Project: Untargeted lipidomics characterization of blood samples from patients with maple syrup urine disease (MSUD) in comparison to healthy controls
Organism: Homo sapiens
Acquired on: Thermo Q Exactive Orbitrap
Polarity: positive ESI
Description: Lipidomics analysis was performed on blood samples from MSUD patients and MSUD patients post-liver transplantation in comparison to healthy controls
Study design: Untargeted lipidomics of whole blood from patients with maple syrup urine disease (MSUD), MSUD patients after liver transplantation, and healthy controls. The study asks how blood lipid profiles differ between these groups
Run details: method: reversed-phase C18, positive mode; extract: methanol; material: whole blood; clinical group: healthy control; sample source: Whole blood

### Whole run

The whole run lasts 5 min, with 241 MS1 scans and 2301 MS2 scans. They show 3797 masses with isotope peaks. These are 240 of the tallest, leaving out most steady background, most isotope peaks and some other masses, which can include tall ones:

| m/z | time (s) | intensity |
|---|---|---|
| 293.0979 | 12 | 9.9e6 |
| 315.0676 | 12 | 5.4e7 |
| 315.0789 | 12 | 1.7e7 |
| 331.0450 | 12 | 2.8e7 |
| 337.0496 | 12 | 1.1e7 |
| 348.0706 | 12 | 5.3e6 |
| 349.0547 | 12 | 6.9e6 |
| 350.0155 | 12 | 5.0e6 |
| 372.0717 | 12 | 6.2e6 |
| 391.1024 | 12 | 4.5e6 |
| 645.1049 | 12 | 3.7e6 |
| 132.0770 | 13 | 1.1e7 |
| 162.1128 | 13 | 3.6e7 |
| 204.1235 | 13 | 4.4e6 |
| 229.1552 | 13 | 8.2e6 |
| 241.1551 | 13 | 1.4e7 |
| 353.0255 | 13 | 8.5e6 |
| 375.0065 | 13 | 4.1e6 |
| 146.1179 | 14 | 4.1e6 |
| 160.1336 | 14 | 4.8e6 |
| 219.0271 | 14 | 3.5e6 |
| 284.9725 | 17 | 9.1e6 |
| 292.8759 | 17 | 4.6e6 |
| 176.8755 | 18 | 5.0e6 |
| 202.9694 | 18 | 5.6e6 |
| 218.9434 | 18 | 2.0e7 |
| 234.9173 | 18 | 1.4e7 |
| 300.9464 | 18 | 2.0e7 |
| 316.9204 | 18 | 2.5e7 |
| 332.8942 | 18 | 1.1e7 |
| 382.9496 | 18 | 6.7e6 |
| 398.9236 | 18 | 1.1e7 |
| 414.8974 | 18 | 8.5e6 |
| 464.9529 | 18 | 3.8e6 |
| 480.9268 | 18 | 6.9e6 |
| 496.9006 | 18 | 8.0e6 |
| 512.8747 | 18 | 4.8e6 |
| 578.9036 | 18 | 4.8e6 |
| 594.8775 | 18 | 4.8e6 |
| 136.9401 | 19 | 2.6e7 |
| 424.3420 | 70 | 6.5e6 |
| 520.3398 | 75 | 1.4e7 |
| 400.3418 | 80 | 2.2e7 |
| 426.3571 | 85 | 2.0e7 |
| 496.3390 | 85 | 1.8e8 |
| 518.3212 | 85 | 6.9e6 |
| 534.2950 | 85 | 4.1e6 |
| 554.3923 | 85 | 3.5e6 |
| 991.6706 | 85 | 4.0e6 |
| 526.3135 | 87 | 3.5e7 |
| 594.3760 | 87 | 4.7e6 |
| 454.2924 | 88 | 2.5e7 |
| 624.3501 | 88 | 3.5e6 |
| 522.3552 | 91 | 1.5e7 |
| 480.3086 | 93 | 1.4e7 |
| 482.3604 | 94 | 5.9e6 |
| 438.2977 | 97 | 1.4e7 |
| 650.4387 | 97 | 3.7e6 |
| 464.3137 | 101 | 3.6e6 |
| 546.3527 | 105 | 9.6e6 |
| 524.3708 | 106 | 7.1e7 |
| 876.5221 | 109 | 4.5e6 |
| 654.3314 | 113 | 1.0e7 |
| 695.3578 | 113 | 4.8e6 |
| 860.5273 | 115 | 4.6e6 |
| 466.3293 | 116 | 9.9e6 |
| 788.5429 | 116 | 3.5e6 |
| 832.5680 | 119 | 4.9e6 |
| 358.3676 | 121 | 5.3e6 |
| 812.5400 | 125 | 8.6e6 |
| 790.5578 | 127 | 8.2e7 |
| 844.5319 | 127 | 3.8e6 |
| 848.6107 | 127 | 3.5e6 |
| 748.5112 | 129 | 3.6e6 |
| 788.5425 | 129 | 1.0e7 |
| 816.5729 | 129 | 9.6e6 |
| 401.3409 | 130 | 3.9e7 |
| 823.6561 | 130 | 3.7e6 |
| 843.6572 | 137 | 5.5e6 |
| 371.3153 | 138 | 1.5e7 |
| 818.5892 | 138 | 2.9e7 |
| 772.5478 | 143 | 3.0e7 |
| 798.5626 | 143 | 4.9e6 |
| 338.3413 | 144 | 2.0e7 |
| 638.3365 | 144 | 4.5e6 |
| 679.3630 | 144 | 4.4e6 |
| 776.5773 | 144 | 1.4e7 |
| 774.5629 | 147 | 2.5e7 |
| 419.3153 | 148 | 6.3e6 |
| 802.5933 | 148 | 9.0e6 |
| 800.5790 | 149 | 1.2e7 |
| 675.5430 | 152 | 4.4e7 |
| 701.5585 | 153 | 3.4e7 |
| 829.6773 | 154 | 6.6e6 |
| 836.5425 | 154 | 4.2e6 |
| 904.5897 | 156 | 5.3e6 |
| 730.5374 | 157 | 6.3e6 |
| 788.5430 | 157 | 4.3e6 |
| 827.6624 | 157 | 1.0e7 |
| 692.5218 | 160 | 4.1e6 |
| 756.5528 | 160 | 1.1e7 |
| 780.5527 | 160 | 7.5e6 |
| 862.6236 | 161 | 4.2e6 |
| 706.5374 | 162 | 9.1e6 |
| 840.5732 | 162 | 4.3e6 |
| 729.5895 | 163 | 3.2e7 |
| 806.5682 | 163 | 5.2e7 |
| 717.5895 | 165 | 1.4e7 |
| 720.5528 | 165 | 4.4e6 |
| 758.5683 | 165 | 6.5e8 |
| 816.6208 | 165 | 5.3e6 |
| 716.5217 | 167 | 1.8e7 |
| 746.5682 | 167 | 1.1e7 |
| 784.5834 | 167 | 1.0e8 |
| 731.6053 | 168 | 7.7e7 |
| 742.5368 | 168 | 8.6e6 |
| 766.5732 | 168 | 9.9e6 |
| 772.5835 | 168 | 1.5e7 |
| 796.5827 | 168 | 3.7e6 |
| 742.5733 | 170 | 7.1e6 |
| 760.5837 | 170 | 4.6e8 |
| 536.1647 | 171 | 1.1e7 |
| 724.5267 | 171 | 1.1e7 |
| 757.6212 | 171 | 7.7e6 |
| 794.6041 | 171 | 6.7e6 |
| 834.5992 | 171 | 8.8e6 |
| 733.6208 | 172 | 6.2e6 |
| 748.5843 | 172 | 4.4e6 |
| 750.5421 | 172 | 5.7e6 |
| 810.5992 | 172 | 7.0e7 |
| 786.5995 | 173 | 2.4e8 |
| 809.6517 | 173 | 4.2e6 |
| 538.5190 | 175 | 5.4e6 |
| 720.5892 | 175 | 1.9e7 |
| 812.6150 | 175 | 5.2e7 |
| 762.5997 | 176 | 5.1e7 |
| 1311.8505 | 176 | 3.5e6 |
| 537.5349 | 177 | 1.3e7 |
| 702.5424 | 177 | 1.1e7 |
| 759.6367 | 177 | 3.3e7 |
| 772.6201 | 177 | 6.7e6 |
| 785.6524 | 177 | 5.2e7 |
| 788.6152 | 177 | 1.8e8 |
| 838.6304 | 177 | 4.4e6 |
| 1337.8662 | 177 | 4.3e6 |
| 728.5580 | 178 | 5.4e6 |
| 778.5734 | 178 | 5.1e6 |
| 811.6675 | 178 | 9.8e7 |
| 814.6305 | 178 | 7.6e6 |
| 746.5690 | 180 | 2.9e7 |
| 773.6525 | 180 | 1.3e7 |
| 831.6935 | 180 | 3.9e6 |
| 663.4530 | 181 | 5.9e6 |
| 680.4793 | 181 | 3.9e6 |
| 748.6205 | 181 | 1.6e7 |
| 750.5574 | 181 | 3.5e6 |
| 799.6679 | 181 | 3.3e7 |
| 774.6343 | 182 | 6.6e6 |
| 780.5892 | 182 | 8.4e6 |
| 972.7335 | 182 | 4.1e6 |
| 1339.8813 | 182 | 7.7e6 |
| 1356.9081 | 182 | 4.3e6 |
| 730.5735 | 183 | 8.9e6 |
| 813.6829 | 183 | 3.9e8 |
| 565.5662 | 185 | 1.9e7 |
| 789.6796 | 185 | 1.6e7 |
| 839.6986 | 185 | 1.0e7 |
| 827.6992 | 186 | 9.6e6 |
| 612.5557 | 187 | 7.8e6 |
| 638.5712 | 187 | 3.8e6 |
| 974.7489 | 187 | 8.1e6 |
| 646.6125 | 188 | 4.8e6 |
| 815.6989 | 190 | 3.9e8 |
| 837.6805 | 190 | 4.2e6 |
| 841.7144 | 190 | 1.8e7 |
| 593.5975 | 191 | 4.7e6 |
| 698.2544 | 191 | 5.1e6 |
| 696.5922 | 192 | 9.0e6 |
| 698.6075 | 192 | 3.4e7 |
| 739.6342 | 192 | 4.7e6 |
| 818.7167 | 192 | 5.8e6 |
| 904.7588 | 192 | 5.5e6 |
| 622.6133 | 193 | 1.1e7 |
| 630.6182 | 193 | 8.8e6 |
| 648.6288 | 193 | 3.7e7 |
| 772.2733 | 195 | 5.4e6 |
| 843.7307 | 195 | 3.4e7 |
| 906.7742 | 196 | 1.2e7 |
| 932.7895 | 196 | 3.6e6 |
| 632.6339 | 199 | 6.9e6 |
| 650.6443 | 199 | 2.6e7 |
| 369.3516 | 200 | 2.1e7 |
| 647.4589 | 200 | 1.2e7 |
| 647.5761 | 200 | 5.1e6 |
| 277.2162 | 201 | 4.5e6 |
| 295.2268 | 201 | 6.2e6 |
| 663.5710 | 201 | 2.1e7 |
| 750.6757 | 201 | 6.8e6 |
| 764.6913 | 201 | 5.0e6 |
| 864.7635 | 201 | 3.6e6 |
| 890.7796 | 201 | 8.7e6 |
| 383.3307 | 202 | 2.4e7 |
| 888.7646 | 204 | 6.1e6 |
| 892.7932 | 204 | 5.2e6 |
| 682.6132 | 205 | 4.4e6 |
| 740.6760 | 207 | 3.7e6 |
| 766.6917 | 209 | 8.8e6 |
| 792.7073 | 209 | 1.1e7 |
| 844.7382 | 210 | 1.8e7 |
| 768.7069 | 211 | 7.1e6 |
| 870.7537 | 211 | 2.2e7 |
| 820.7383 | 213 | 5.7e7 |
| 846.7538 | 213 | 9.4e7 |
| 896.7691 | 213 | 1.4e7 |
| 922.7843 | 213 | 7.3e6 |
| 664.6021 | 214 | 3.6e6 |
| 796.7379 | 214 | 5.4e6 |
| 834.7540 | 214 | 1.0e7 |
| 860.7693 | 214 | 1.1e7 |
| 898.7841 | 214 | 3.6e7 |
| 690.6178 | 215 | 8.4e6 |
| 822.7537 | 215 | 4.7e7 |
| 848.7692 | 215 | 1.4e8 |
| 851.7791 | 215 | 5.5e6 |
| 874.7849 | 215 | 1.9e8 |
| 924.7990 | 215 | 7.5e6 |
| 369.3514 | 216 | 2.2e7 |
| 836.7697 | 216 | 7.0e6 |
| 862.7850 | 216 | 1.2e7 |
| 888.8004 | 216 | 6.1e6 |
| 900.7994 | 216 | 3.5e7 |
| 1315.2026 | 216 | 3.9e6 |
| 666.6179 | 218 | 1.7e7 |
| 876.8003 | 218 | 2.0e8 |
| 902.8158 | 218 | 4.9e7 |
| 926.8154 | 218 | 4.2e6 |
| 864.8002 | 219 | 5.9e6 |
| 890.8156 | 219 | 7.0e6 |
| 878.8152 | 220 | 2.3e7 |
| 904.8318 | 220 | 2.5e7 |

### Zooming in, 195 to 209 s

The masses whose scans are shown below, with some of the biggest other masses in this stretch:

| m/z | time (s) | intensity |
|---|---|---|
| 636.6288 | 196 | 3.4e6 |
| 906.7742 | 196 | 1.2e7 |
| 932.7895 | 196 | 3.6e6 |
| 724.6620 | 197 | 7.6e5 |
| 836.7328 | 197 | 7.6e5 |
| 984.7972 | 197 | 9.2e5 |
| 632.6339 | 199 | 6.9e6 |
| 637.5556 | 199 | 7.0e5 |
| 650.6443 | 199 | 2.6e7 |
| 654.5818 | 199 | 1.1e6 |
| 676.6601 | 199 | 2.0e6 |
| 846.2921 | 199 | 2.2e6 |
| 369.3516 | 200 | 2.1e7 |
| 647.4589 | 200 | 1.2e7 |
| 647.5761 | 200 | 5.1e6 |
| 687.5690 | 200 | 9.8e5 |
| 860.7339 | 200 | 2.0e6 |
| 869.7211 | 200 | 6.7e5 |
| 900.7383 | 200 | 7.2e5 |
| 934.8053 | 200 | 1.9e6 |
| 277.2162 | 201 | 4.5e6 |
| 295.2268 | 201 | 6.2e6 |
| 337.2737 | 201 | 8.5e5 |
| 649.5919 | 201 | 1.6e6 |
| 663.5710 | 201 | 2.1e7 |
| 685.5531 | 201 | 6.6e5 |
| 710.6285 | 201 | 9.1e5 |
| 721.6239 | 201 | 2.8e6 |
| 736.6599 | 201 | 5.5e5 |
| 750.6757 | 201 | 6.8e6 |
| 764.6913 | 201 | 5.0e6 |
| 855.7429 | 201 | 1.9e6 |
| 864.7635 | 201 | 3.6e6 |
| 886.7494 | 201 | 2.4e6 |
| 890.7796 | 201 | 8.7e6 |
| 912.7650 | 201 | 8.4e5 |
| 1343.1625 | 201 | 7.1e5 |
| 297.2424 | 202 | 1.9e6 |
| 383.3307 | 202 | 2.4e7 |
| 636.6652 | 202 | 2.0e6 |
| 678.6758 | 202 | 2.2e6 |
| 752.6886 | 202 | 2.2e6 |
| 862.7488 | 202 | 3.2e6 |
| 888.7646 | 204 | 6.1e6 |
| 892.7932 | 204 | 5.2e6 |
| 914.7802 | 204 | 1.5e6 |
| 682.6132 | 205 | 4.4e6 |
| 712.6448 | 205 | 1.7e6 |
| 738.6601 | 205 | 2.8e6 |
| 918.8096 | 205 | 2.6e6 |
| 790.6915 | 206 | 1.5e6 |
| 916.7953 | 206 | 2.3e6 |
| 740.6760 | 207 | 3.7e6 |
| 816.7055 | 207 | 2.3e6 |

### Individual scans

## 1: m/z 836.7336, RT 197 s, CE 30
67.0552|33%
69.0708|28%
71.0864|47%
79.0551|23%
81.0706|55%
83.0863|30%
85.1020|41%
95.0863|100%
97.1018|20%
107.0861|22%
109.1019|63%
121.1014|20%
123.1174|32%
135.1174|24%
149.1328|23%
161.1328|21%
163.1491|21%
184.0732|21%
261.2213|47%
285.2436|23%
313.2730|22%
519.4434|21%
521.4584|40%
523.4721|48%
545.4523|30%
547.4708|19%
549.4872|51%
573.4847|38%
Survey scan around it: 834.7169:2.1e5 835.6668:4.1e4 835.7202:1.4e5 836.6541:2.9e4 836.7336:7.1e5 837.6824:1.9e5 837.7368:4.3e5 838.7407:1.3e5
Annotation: Ion C51H98NO7+, likely [M+NH4]+ of C51H94O7; structure open. A better scan would help confirm this. Estimated probability 0.71.
Fragment ions: m/z 67.0552 C5H7+; m/z 69.0708 C5H9+; m/z 71.0864 C5H11+; m/z 79.0551 C6H7+; m/z 81.0706 C6H9+; m/z 83.0863 C6H11+; m/z 85.1020 C6H13+; m/z 95.0863 C7H11+; m/z 97.1018 C7H13+; m/z 107.0861 C8H11+; m/z 109.1019 C8H13+; m/z 121.1014 C9H13+; m/z 123.1174 C9H15+; m/z 135.1174 C10H15+; m/z 149.1328 C11H17+; m/z 161.1328 C12H17+; m/z 163.1491 C12H19+; m/z 285.2436 C17H33O3+; m/z 519.4434 C33H59O4+; m/z 521.4584 C33H61O4+

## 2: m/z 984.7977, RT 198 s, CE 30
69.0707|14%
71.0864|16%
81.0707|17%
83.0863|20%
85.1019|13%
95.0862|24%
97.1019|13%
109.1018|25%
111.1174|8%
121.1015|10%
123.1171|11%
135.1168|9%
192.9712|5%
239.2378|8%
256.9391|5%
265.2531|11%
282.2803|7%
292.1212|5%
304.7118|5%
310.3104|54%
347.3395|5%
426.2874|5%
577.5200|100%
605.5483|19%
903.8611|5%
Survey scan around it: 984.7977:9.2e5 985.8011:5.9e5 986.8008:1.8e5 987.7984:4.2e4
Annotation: Ion formula probably C57H111NO9P+. Estimated probability 0.77. Class: Glycerophospholipids.
Fragment ions: m/z 69.0707 C5H9+; m/z 71.0864 C5H11+; m/z 81.0707 C6H9+; m/z 83.0863 C6H11+; m/z 85.1019 C6H13+; m/z 95.0862 C7H11+; m/z 97.1019 C7H13+; m/z 109.1018 C8H13+; m/z 111.1174 C8H15+; m/z 121.1015 C9H13+; m/z 123.1171 C9H15+; m/z 135.1168 C10H15+; m/z 239.2378 C16H31O+; m/z 265.2531 C18H33O+; m/z 282.2803 C18H36NO+; m/z 426.2874 C23H40NO6+; m/z 577.5200 C37H69O4+

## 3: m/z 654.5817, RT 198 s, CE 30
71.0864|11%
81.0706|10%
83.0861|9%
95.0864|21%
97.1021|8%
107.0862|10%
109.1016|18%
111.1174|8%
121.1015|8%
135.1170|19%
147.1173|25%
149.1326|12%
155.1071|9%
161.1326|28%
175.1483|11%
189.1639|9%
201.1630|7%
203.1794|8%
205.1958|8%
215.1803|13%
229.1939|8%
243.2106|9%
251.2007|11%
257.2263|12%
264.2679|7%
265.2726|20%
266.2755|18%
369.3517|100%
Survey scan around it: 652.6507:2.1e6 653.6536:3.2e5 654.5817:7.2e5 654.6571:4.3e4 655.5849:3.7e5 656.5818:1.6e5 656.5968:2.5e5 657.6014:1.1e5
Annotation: By mass alone: 149.1326 C11H17+, 147.1173 C11H15+, 135.1170 C10H15+, 121.1015 C9H13+, 111.1174 C8H15+, 109.1016 C8H13+, 107.0862 C8H11+, 97.1021 C7H13+, 95.0864 C7H11+, 83.0861 C6H11+, 81.0706 C6H9+, 71.0864 C5H11+. No confident formula. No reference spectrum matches.

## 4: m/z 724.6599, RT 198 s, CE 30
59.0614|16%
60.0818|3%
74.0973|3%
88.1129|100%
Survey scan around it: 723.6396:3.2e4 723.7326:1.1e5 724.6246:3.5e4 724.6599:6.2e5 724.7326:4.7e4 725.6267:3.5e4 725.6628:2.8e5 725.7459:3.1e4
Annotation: By mass alone: 88.1129 C5H14N+. Candidate ion formulas, none certain: C48H86NO3+ 0.83. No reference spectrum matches.

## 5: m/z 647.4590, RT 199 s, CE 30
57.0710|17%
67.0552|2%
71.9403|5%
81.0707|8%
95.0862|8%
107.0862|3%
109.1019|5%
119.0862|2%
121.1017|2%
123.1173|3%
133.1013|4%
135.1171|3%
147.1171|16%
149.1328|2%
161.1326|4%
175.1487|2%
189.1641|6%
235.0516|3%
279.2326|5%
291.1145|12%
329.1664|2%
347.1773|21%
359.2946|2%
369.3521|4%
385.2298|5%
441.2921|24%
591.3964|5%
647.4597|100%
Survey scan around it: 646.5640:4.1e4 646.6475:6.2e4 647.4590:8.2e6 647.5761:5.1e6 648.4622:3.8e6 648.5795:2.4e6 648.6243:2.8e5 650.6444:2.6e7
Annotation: Ion C42H64O3P+, likely [M+H]+ of C42H63O3P; structure open. Estimated probability 0.88.
Fragment ions: m/z 57.0710 C4H9+; m/z 67.0552 C5H7+; m/z 81.0707 C6H9+; m/z 95.0862 C7H11+; m/z 107.0862 C8H11+; m/z 109.1019 C8H13+; m/z 119.0862 C9H11+; m/z 121.1017 C9H13+; m/z 123.1173 C9H15+; m/z 133.1013 C10H13+; m/z 135.1171 C10H15+; m/z 147.1171 C11H15+; m/z 149.1328 C11H17+; m/z 161.1326 C12H17+; m/z 175.1487 C13H19+; m/z 189.1641 C14H21+; m/z 369.3521 C27H45+; m/z 647.4597 C42H64O3P+ precursor

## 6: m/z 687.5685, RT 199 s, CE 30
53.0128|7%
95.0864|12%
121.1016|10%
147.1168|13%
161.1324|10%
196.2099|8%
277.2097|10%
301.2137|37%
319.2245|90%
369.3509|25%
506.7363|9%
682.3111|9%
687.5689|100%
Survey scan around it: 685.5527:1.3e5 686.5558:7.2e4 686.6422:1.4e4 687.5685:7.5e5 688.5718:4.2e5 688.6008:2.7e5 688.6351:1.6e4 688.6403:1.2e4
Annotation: Composition C42H80KO4+; not identified further. Another ion of the same compound would help confirm this.

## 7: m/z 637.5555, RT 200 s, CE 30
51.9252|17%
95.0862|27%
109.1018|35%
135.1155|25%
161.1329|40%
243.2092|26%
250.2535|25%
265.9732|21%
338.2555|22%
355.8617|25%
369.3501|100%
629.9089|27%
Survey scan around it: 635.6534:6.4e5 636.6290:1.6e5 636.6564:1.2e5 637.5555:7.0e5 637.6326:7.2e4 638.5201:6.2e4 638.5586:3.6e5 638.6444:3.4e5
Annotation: By mass alone: 161.1329 C12H17+, 109.1018 C8H13+, 95.0862 C7H11+. No confident formula. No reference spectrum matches.

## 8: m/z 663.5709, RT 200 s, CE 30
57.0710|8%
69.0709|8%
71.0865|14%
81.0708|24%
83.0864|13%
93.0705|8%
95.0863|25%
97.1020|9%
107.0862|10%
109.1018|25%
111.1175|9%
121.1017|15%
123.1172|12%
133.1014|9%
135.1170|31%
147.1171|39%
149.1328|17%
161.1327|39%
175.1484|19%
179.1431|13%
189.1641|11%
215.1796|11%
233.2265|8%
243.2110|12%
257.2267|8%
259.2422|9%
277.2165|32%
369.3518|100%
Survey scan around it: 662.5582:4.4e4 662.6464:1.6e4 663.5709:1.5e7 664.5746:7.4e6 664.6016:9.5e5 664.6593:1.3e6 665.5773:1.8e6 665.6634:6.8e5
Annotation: Composition C45H75O3+; not identified further. Estimated probability 0.97. Class: Steroids and steroid derivatives.
Fragment ions: m/z 57.0710 C4H9+; m/z 69.0709 C5H9+; m/z 71.0865 C5H11+; m/z 81.0708 C6H9+; m/z 83.0864 C6H11+; m/z 93.0705 C7H9+; m/z 95.0863 C7H11+; m/z 97.1020 C7H13+; m/z 107.0862 C8H11+; m/z 109.1018 C8H13+; m/z 111.1175 C8H15+; m/z 121.1017 C9H13+; m/z 123.1172 C9H15+; m/z 133.1014 C10H13+; m/z 135.1170 C10H15+; m/z 147.1171 C11H15+; m/z 149.1328 C11H17+; m/z 161.1327 C12H17+; m/z 175.1484 C13H19+; m/z 179.1431 C12H19O+; m/z 189.1641 C14H21+

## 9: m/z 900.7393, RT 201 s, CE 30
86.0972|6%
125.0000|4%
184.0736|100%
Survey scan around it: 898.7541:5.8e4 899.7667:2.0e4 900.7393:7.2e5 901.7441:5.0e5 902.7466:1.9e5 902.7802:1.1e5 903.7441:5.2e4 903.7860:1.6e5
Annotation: Lipid: PC 44:1 (C52H102NO8P, [M+H]+).
Fragment ions: m/z 86.0972 C5H12N+; m/z 184.0736 C5H15NO4P+

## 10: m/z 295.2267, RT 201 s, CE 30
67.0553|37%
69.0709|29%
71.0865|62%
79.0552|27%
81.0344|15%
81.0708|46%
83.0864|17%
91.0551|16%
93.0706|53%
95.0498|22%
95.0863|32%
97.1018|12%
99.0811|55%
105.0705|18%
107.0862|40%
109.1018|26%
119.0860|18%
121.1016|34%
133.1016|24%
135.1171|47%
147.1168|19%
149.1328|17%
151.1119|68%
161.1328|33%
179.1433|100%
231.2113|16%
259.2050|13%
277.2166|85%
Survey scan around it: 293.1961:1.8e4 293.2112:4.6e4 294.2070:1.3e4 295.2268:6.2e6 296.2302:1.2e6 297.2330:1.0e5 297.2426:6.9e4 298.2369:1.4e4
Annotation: A weak lead: FA 18:3;O, C18H30O3, [M+H]+. Estimated probability 0.55.
Fragment ions: m/z 67.0553 C5H7+; m/z 69.0709 C5H9+; m/z 71.0865 C5H11+; m/z 79.0552 C6H7+; m/z 81.0344 C5H5O+; m/z 81.0708 C6H9+; m/z 83.0864 C6H11+; m/z 91.0551 C7H7+; m/z 93.0706 C7H9+; m/z 95.0498 C6H7O+; m/z 95.0863 C7H11+; m/z 97.1018 C7H13+ (loss of C11H18O3); m/z 99.0811 C6H11O+ (loss of C12H20O2); m/z 105.0705 C8H9+ (loss of C10H22O3); m/z 107.0862 C8H11+ (loss of C10H20O3); m/z 109.1018 C8H13+ (loss of C10H18O3); m/z 119.0860 C9H11+ (loss of C9H20O3); m/z 121.1016 C9H13+ (loss of C9H18O3); m/z 133.1016 C10H13+ (loss of C8H18O3); m/z 135.1171 C10H15+ (loss of C8H16O3); m/z 147.1168 C11H15+ (loss of C7H16O3); m/z 149.1328 C11H17+ (loss of C7H14O3); m/z 151.1119 C10H15O+ (loss of C8H16O2); m/z 161.1328 C12H17+ (loss of C6H14O3); m/z 179.1433 C12H19O+ (loss of C6H12O2); m/z 231.2113 C17H27+ (loss of CH2O2 + H2O); m/z 277.2166 C18H29O2+ (loss of H2O)

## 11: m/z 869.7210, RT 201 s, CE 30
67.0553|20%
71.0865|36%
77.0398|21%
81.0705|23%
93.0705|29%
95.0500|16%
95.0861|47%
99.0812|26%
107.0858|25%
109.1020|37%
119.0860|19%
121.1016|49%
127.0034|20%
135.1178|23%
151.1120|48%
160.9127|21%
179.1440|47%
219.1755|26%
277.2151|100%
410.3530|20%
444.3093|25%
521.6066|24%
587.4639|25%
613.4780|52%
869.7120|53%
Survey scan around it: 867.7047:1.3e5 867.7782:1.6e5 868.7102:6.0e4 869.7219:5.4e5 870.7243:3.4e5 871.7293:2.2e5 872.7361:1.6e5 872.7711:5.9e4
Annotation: By mass alone: 135.1178 C10H15+, 127.0034 C5H3O4+, 121.1016 C9H13+, 119.0860 C9H11+, 109.1020 C8H13+, 107.0858 C8H11+, 99.0812 C6H11O+, 95.0861 C7H11+, 95.0500 C6H7O+, 93.0705 C7H9+, 81.0705 C6H9+, 71.0865 C5H11+, 67.0553 C5H7+. No confident formula. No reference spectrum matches.

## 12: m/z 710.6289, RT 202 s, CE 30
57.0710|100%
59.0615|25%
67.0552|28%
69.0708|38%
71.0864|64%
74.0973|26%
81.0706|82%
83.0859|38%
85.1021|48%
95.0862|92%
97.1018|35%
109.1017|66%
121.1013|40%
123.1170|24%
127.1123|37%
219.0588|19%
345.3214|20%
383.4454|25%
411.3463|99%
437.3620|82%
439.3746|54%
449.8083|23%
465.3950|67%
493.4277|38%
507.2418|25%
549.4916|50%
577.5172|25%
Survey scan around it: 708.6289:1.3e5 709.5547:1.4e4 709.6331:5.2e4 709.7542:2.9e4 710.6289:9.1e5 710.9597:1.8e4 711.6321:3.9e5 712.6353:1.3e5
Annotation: Composition C43H84NO6+; not identified further. Estimated probability 0.98. Class: Glycerolipids.
Fragment ions: m/z 57.0710 C4H9+; m/z 67.0552 C5H7+; m/z 69.0708 C5H9+; m/z 71.0864 C5H11+; m/z 81.0706 C6H9+; m/z 83.0859 C6H11+; m/z 85.1021 C6H13+; m/z 95.0862 C7H11+; m/z 97.1018 C7H13+; m/z 109.1017 C8H13+; m/z 121.1013 C9H13+; m/z 123.1170 C9H15+; m/z 127.1123 C8H15O+; m/z 465.3950 C29H53O4+; m/z 493.4277 C31H57O4+; m/z 549.4916 C35H65O4+ (loss of C8H19NO2)

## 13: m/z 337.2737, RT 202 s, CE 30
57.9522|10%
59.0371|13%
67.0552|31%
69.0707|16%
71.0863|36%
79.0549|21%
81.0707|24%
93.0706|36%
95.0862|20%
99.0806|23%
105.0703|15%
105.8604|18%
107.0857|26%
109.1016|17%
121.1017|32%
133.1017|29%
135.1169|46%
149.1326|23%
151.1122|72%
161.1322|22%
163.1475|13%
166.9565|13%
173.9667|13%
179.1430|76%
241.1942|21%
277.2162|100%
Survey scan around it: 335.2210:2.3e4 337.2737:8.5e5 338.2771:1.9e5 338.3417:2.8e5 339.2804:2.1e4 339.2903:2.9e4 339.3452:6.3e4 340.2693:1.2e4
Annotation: Composition C21H37O3+; not identified further. Possibly formed in the source. Estimated probability 1.00.
Fragment ions: m/z 67.0552 C5H7+; m/z 69.0707 C5H9+; m/z 71.0863 C5H11+; m/z 79.0549 C6H7+; m/z 81.0707 C6H9+; m/z 93.0706 C7H9+; m/z 95.0862 C7H11+; m/z 99.0806 C6H11O+; m/z 105.0703 C8H9+; m/z 107.0857 C8H11+; m/z 109.1016 C8H13+; m/z 121.1017 C9H13+; m/z 133.1017 C10H13+; m/z 135.1169 C10H15+; m/z 149.1326 C11H17+ (loss of C10H20O3); m/z 151.1122 C10H15O+ (loss of C11H22O2)

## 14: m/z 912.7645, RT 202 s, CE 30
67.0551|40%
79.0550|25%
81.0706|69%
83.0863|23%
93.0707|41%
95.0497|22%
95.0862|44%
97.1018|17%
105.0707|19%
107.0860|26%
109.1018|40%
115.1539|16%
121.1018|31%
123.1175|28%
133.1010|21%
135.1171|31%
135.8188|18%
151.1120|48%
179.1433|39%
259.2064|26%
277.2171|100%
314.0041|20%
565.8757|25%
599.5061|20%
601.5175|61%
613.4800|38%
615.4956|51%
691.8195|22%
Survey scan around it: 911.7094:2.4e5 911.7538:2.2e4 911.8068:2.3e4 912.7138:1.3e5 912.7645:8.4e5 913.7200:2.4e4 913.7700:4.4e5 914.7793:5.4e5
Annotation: Composition C55H103NNaO7+; not identified further. Another ion of the same compound would help confirm this. Estimated probability 0.96.
Fragment ions: m/z 67.0551 C5H7+; m/z 79.0550 C6H7+; m/z 81.0706 C6H9+; m/z 83.0863 C6H11+; m/z 93.0707 C7H9+; m/z 95.0497 C6H7O+; m/z 95.0862 C7H11+; m/z 97.1018 C7H13+; m/z 105.0707 C8H9+; m/z 107.0860 C8H11+; m/z 109.1018 C8H13+; m/z 121.1018 C9H13+; m/z 123.1175 C9H15+; m/z 133.1010 C10H13+; m/z 135.1171 C10H15+; m/z 151.1120 C10H15O+; m/z 179.1433 C12H19O+; m/z 259.2064 C18H27O+; m/z 277.2171 C18H29O2+; m/z 601.5175 C37H70NaO4+

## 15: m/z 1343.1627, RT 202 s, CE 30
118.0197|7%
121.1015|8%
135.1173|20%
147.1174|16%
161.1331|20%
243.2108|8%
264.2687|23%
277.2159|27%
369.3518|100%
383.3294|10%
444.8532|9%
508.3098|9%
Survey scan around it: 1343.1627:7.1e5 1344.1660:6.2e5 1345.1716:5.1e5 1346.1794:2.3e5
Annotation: Comes out with scan 8, and the two masses fit one molecule, C45H74O3, as [M+H]+ there and [2M+NH4]+ here. So this ion is probably C90H152NO6+.

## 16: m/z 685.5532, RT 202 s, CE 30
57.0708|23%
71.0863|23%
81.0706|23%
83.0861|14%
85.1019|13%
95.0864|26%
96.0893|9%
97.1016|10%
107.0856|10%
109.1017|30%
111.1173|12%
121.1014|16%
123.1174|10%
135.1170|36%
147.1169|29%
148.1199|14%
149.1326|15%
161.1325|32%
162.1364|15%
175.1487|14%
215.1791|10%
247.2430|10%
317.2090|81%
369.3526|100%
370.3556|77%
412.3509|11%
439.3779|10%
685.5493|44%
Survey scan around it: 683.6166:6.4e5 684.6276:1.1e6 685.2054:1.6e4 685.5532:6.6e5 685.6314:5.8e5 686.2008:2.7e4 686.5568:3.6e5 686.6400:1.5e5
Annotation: Comes out with scan 8, and together they fit one molecule, C45H74O3, as [M+H]+ there and [M+Na]+ here. [M+Na]+ of C45H74O3; a weak lead is CCCc1oc(CCCCCCCCC(=O)OC2CCC3(C)C(=CCC4C3CCC3(C)C(C(C)CCCC(C)C)CCC43)C2)c(C)c1C or something close to it. Another ion of the same compound would help confirm this. Estimated probability 0.51.
Fragment ions: m/z 57.0708 C4H9+; m/z 71.0863 C5H11+; m/z 81.0706 C6H9+; m/z 83.0861 C6H11+; m/z 85.1019 C6H13+; m/z 95.0864 C7H11+; m/z 97.1016 C7H13+; m/z 107.0856 C8H11+; m/z 109.1017 C8H13+; m/z 111.1173 C8H15+; m/z 121.1014 C9H13+; m/z 123.1174 C9H15+; m/z 135.1170 C10H15+; m/z 147.1169 C11H15+; m/z 149.1326 C11H17+; m/z 161.1325 C12H17+; m/z 175.1487 C13H19+; m/z 247.2430 C18H31+; m/z 685.5493 C45H74NaO3+ precursor

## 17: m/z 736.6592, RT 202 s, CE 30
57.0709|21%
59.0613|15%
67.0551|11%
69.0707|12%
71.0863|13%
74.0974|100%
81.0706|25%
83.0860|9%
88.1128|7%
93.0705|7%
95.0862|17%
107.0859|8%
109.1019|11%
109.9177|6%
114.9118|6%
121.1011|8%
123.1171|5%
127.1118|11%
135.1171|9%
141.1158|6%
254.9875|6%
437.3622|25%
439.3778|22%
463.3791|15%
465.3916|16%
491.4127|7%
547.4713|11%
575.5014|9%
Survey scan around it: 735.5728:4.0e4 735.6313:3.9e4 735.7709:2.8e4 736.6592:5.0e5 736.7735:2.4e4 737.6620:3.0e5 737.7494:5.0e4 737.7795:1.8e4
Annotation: By mass alone: 135.1171 C10H15+, 123.1171 C9H15+, 109.1019 C8H13+, 107.0859 C8H11+, 95.0862 C7H11+, 93.0705 C7H9+, 88.1128 C5H14N+, 83.0860 C6H11+, 81.0706 C6H9+, 74.0974 C4H12N+, 71.0863 C5H11+, 69.0707 C5H9+, 67.0551 C5H7+, 59.0613 C2H7N2+. No confident formula. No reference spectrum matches.

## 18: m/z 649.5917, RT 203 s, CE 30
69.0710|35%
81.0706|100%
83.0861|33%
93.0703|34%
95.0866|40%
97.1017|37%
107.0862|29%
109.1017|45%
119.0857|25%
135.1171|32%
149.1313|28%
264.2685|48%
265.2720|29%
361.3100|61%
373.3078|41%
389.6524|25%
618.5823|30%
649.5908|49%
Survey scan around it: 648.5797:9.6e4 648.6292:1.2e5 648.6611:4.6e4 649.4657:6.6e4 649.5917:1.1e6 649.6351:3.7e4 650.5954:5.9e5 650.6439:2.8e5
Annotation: Ion formula probably C45H77O2+. Estimated probability 0.55.
Fragment ions: m/z 69.0710 C5H9+; m/z 81.0706 C6H9+; m/z 83.0861 C6H11+; m/z 93.0703 C7H9+; m/z 95.0866 C7H11+; m/z 97.1017 C7H13+; m/z 107.0862 C8H11+; m/z 109.1017 C8H13+; m/z 119.0857 C9H11+; m/z 135.1171 C10H15+; m/z 649.5908 C45H77O2+ precursor

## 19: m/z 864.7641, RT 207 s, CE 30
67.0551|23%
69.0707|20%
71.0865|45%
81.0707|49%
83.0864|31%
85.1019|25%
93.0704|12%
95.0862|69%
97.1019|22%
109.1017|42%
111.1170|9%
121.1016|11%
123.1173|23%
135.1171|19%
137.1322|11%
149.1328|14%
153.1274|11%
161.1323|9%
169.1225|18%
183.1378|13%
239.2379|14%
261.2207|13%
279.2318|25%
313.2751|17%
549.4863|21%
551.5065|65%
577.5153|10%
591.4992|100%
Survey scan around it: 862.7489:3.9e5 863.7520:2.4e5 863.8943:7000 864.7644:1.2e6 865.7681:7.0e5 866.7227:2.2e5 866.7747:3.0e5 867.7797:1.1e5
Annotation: Ion C53H102NO7+, likely [M+NH4]+ of C53H98O7; structure open. Estimated probability 0.84. Class: Glycerolipids.
Fragment ions: m/z 67.0551 C5H7+; m/z 69.0707 C5H9+; m/z 71.0865 C5H11+; m/z 81.0707 C6H9+; m/z 83.0864 C6H11+; m/z 85.1019 C6H13+; m/z 93.0704 C7H9+; m/z 95.0862 C7H11+; m/z 97.1019 C7H13+; m/z 109.1017 C8H13+; m/z 111.1170 C8H15+; m/z 121.1016 C9H13+; m/z 123.1173 C9H15+; m/z 135.1171 C10H15+; m/z 149.1328 C11H17+; m/z 153.1274 C10H17O+; m/z 169.1225 C10H17O2+; m/z 239.2379 C16H31O+; m/z 313.2751 C19H37O3+; m/z 551.5065 C35H67O4+; m/z 591.4992 C37H67O5+

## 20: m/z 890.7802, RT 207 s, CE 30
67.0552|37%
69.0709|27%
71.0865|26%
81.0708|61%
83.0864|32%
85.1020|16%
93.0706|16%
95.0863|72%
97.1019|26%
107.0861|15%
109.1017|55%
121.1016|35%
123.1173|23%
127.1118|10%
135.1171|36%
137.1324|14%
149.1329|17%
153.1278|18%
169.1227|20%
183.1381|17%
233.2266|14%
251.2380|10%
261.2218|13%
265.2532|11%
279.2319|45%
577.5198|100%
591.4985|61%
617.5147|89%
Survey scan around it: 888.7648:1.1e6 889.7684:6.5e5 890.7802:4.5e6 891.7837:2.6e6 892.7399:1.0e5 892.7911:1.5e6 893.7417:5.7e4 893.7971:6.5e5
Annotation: Ion formula probably C55H104NO7+.
Fragment ions: m/z 67.0552 C5H7+; m/z 69.0709 C5H9+; m/z 71.0865 C5H11+; m/z 81.0708 C6H9+; m/z 83.0864 C6H11+; m/z 85.1020 C6H13+; m/z 93.0706 C7H9+; m/z 95.0863 C7H11+; m/z 97.1019 C7H13+; m/z 107.0861 C8H11+; m/z 109.1017 C8H13+; m/z 121.1016 C9H13+; m/z 123.1173 C9H15+; m/z 127.1118 C8H15O+; m/z 135.1171 C10H15+; m/z 137.1324 C10H17+; m/z 149.1329 C11H17+; m/z 153.1278 C10H17O+; m/z 169.1227 C10H17O2+; m/z 183.1381 C11H19O2+; m/z 251.2380 C17H31O+; m/z 261.2218 C18H29O+; m/z 265.2532 C18H33O+; m/z 577.5198 C37H69O4+

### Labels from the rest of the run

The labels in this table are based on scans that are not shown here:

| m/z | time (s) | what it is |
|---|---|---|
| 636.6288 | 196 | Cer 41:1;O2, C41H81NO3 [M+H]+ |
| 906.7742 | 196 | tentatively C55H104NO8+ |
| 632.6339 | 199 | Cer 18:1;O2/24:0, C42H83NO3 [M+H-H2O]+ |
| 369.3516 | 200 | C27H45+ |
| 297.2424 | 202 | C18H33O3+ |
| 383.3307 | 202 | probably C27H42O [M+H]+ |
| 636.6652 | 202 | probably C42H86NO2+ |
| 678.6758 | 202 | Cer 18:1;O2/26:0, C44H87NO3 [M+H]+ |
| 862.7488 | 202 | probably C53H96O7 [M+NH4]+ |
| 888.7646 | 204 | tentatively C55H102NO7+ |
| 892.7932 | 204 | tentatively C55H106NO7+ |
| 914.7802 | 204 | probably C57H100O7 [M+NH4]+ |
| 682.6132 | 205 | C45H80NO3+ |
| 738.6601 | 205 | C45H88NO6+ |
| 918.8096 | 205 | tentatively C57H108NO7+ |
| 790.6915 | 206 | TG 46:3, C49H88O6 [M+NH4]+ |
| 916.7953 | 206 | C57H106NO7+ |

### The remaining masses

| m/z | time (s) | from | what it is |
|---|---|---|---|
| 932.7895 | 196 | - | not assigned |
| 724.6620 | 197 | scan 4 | not assigned |
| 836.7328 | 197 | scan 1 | probably C51H94O7 [M+NH4]+ |
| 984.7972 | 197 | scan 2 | tentatively C57H111NO9P+ |
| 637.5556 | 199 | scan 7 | not assigned |
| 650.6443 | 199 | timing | probably [M+H]+ of the molecule that gives 632.6339 (Cer 18:1;O2/24:0) |
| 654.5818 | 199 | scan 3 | not assigned |
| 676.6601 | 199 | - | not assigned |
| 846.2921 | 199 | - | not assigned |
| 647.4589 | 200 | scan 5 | probably C42H63O3P [M+H]+ |
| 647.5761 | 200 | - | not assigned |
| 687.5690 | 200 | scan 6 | probably C42H80KO4+ |
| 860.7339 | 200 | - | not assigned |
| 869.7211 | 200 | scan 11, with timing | probably [M+Na]+ of the molecule that gives 864.7635 (C53H98O7) |
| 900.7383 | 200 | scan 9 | PC 44:1, C52H102NO8P [M+H]+ |
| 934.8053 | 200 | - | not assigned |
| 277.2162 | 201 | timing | probably [M+H-H2O]+ of the molecule that gives 295.2268 (tentatively FA 18:3;O) |
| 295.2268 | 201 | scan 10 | tentatively FA 18:3;O, C18H30O3 [M+H]+ |
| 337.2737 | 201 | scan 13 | C21H37O3+ |
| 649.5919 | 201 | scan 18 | tentatively C45H77O2+ |
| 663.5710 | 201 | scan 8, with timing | probably [M+H]+ of the molecule that gives 685.5531 (C45H74O3) |
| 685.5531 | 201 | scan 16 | tentatively CCCc1oc(CCCCCCCCC(=O)OC2CCC3(C)C(=CCC4C3CCC3(C)C(C(C)CCCC(C)C)CCC43)C2)c(C)c1C or an isomer, C45H74O3 [M+Na]+ |
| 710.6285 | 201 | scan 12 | C43H84NO6+ |
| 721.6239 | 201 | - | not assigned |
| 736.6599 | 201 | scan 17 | not assigned |
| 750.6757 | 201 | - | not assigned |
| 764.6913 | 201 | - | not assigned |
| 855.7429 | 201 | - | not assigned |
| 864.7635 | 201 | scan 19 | probably C53H98O7 [M+NH4]+ |
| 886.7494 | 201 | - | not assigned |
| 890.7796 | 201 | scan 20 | tentatively C55H104NO7+ |
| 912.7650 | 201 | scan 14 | probably C55H103NNaO7+ |
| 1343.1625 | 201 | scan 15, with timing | probably [2M+NH4]+ of the molecule that gives 685.5531 (C45H74O3) |
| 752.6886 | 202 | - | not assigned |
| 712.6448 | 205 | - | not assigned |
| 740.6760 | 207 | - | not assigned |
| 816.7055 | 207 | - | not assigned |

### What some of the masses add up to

- At 199 s, 2 masses probably come from one molecule, Cer 18:1;O2/24:0 (C42H83NO3): 632.6339 [M+H-H2O]+ and 650.6443 [M+H]+.
- At 201 s, 2 masses probably come from one molecule, tentatively FA 18:3;O (C18H30O3): 295.2268 [M+H]+ and 277.2162 [M+H-H2O]+.
- At 201 s, 3 masses probably come from one molecule, tentatively CCCc1oc(CCCCCCCCC(=O)OC2CCC3(C)C(=CCC4C3CCC3(C)C(C(C)CCCC(C)C)CCC43)C2)c(C)c1C or an isomer (C45H74O3): 685.5531 [M+Na]+, 663.5710 [M+H]+ and 1343.1625 [2M+NH4]+.
- At 201 s, 2 masses probably come from one molecule, C53H98O7: 864.7635 [M+NH4]+ and 869.7211 [M+Na]+.